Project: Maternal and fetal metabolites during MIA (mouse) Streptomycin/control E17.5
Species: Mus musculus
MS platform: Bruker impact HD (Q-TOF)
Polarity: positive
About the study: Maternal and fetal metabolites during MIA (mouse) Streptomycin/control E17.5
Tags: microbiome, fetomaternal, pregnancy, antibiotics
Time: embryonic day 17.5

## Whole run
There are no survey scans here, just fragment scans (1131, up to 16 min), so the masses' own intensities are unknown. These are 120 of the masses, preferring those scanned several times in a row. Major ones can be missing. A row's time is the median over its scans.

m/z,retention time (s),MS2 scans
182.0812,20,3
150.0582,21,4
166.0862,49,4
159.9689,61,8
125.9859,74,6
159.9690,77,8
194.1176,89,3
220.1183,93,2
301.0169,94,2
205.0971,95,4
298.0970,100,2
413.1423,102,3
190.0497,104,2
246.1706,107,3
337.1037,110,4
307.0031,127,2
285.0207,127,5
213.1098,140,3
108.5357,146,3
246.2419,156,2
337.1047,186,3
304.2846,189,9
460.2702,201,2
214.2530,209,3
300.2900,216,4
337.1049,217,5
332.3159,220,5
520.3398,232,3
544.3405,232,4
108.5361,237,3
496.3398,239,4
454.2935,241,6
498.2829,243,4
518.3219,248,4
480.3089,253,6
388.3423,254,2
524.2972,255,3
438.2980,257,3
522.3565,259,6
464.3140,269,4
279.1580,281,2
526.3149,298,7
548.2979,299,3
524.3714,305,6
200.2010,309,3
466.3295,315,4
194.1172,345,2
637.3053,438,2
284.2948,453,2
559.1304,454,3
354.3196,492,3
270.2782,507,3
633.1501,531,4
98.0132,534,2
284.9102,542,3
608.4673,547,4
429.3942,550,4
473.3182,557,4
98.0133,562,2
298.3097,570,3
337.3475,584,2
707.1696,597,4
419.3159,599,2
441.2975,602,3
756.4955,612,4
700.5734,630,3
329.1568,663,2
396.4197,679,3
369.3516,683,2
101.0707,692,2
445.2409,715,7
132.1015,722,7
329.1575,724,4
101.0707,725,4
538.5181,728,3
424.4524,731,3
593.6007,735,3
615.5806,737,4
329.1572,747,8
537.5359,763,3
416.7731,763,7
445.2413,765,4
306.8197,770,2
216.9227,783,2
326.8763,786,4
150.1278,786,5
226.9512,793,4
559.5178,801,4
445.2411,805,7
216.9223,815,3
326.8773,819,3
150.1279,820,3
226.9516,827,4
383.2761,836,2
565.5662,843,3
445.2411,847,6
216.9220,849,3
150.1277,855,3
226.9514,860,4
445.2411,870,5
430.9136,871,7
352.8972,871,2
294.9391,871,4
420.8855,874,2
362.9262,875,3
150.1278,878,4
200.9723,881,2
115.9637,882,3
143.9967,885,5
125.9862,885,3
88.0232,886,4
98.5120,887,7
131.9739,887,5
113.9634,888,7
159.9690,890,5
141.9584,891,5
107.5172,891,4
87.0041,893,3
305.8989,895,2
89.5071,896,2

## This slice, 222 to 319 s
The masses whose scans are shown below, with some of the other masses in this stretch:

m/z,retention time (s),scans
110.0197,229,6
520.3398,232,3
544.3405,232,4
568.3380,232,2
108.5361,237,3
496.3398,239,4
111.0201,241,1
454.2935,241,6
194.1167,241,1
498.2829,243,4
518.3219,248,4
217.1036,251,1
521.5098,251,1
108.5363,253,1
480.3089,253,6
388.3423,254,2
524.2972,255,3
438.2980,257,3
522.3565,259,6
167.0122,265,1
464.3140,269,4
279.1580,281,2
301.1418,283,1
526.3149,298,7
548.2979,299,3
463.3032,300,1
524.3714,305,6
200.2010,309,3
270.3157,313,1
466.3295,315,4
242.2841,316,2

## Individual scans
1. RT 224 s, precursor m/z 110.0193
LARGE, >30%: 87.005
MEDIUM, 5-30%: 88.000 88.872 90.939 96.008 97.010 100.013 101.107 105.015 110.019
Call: Reads as inorganic or metal-containing ion. A better scan would help confirm this. Confidence 0.90.

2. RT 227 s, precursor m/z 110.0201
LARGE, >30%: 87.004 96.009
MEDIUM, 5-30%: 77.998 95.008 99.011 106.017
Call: Reads as inorganic or metal-containing ion. A better scan would help confirm this. Confidence 0.90.

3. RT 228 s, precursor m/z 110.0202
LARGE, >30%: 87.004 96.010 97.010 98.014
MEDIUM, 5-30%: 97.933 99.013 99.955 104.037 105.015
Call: Reads as inorganic or metal-containing ion. A better scan would help confirm this. Confidence 0.78.

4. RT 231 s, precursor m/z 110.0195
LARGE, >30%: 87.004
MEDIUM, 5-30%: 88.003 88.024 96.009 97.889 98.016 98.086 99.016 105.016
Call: Reads as inorganic or metal-containing ion. A better scan would help confirm this. Confidence 0.78.

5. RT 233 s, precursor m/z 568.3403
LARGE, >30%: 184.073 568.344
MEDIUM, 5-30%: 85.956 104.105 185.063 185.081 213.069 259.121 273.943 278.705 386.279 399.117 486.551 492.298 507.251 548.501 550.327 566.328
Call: Probably LPC 22:6, C30H50NO7P, as [M+H]+. Confidence 0.76.
Annotated peaks: 184.073: C5H15NO4P+; 185.081: C9H13O4+; 550.327: C30H49NO6P+; 568.344: C30H51NO7P+ (precursor)

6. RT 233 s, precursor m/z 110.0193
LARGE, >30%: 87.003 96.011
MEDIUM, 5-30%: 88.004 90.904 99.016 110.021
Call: Reads as inorganic or metal-containing ion. A better scan would help confirm this. Confidence 0.75.

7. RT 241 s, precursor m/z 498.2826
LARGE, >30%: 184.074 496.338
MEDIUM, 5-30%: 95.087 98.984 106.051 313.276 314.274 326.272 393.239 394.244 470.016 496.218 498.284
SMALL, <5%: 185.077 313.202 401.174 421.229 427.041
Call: Probably LPS 16:0, C22H44NO9P, as [M+H]+. Confidence 0.86.
Annotated peaks: 95.087: C7H11+; 98.984: H4O4P+; 106.051: C3H8NO3+; 184.074: C5H15NO4P+; 313.202: C17H29O5+; 313.276: C19H37O3+; 326.272: C19H36NO3+; 393.239: C19H38O6P+; 498.284: C22H45NO9P+ (precursor)

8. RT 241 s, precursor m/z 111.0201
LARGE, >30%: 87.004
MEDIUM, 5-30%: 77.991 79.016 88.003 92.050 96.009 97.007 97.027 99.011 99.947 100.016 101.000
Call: Not annotated.

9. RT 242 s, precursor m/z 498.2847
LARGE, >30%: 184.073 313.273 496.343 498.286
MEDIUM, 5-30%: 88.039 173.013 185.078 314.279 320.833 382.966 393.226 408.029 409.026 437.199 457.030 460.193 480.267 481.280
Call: Probably LPS 16:0, C22H44NO9P, as [M+H]+. Confidence 0.76.
Annotated peaks: 88.039: C3H6NO2+; 184.073: C5H15NO4P+; 313.273: C19H37O3+; 393.226: C22H33O6+; 498.286: C22H45NO9P+ (precursor)

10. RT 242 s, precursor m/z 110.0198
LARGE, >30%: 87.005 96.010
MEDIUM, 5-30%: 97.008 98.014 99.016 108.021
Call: Reads as inorganic or metal-containing ion. Confidence 0.81.

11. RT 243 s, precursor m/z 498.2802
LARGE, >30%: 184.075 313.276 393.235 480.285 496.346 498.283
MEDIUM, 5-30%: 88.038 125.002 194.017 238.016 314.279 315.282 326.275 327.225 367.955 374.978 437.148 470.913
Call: Tentatively the lipid LPS 16:0 (C22H44NO9P, [M+H]+).

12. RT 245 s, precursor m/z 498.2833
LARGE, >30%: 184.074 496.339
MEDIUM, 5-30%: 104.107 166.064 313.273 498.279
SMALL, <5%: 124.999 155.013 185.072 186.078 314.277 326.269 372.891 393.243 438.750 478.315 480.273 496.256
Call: C22H45NO9P+; most likely C22H44NO9P as [M+H]+. No structure assigned.

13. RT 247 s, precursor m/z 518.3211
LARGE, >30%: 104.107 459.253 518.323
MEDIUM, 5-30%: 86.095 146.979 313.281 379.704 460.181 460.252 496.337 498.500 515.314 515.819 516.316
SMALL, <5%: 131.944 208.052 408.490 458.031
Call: Composition C24H50NNaO7P+; not identified further. A better scan would help confirm this.

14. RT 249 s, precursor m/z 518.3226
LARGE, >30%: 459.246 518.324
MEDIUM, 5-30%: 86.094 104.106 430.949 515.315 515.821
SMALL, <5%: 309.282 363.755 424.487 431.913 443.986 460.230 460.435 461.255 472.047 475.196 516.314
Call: Probably LPC 16:0, C24H50NO7P, as [M+Na]+. Confidence 0.76.
Annotated peaks: 104.106: C5H14NO+; 309.282: C20H37O2+; 459.246: C21H41NaO7P+; 518.324: C24H50NNaO7P+ (precursor)

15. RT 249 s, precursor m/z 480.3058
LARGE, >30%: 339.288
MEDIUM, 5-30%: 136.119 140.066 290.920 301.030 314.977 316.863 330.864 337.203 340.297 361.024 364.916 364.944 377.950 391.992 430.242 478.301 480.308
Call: Tentative composition C23H47NO7P+. Confidence 0.61.
Annotated peaks: 339.288: C21H39O3+; 480.308: C23H47NO7P+ (precursor)

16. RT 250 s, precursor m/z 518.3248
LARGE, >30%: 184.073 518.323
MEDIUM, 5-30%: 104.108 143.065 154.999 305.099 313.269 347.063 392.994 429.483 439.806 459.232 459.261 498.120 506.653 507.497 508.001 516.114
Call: Tentative composition C24H50NNaO7P+. Another ion of the same compound would help confirm this.

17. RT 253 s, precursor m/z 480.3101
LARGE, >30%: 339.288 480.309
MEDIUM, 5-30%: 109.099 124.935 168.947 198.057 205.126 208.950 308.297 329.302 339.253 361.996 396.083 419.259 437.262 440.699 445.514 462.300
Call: Probably LPE 18:1, C23H46NO7P, as [M+H]+. Confidence 0.76.
Annotated peaks: 308.297: C20H38NO+; 339.253: C20H35O4+; 339.288: C21H39O3+; 419.259: C21H40O6P+; 462.300: C23H45NO6P+; 480.309: C23H47NO7P+ (precursor)

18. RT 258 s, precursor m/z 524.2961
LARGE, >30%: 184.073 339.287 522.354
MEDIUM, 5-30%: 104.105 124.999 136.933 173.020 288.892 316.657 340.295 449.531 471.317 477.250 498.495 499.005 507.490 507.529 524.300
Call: Composition C24H47NO9P+; not identified further. A better scan would help confirm this.

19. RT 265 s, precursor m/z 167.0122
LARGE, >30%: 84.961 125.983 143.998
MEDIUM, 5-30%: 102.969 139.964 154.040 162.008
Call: Reads as inorganic or metal-containing ion. Confidence 0.80.

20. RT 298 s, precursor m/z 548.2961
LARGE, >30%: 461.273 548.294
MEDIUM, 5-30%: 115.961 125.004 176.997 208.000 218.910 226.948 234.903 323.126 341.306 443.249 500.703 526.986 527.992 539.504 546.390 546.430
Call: Tentative composition C24H48NNaO9P+.

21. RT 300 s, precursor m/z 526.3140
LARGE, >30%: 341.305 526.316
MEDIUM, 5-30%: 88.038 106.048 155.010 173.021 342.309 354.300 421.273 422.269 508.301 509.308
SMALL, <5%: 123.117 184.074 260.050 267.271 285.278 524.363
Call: Tentatively the lipid LPS 18:0 (C24H48NO9P, [M+H]+). Confidence 0.55.
Annotated peaks: 155.010: C3H8O5P+; 173.021: C3H10O6P+; 267.271: C18H35O+; 341.305: C21H41O3+; 354.300: C21H40NO3+; 421.273: C21H42O6P+; 422.269: C20H41NO6P+; 508.301: C24H47NO8P+; 526.316: C24H49NO9P+ (precursor)

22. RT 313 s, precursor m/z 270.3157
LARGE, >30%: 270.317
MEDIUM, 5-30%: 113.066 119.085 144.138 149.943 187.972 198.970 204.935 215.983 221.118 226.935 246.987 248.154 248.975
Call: Tentative composition C18H40N+.

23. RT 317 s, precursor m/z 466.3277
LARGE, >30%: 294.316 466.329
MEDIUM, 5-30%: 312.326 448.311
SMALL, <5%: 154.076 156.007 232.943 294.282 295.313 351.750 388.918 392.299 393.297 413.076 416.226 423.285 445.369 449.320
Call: Tentatively the lipid LPE O-18:1 (C23H48NO6P, [M+H]+). Confidence 0.66.
Annotated peaks: 294.282: C19H36NO+; 294.316: C20H40N+; 312.326: C20H42NO+; 423.285: C21H44O6P+; 466.329: C23H49NO6P+ (precursor)

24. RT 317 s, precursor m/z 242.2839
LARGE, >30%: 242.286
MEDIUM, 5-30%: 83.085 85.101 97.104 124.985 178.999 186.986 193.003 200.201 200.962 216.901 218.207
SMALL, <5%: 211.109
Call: Tentative composition C16H36N+.

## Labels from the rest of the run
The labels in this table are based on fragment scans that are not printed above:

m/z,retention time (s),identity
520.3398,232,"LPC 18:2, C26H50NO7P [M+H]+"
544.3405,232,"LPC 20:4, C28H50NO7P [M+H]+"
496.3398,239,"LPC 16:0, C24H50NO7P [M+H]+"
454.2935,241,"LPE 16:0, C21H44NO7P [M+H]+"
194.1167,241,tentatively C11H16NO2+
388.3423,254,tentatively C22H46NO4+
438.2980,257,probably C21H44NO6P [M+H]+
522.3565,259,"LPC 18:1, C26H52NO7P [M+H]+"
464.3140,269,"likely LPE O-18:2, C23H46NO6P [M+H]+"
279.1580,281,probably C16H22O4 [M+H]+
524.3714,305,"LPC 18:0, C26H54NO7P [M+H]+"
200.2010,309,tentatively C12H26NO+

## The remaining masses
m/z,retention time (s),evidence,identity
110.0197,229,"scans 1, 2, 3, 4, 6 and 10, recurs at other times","probably an inorganic or metal-containing ion (perhaps background, or a peak's tail)"
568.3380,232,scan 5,"likely LPC 22:6, C30H50NO7P [M+H]+"
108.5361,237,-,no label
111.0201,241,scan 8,no label
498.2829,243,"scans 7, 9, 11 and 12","likely LPS 16:0, C22H44NO9P [M+H]+"
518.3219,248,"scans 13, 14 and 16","likely LPC 16:0, C24H50NO7P [M+Na]+"
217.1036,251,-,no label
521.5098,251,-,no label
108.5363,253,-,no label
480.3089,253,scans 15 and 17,"likely LPE 18:1, C23H46NO7P [M+H]+"
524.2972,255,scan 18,probably C24H47NO9P+
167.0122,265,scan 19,probably an inorganic or metal-containing ion
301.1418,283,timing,probably [M+Na]+ of the molecule that gives 279.1580 (C16H22O4)
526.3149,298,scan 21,"tentatively LPS 18:0, C24H48NO9P [M+H]+"
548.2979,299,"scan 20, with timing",probably [M+Na]+ of the molecule that gives 526.3149 (tentatively LPS 18:0)
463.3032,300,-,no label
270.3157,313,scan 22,tentatively C18H40N+
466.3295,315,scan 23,"tentatively LPE O-18:1, C23H48NO6P [M+H]+"
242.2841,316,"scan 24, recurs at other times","tentatively C16H36N+ (perhaps background, or a peak's tail)"

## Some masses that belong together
- At 281 s, 2 masses probably come from one molecule, C16H22O4: 279.1580 [M+H]+ and 301.1418 [M+Na]+.
- At 298 s, 2 masses probably come from one molecule, tentatively LPS 18:0 (C24H48NO9P): 526.3149 [M+H]+ and 548.2979 [M+Na]+.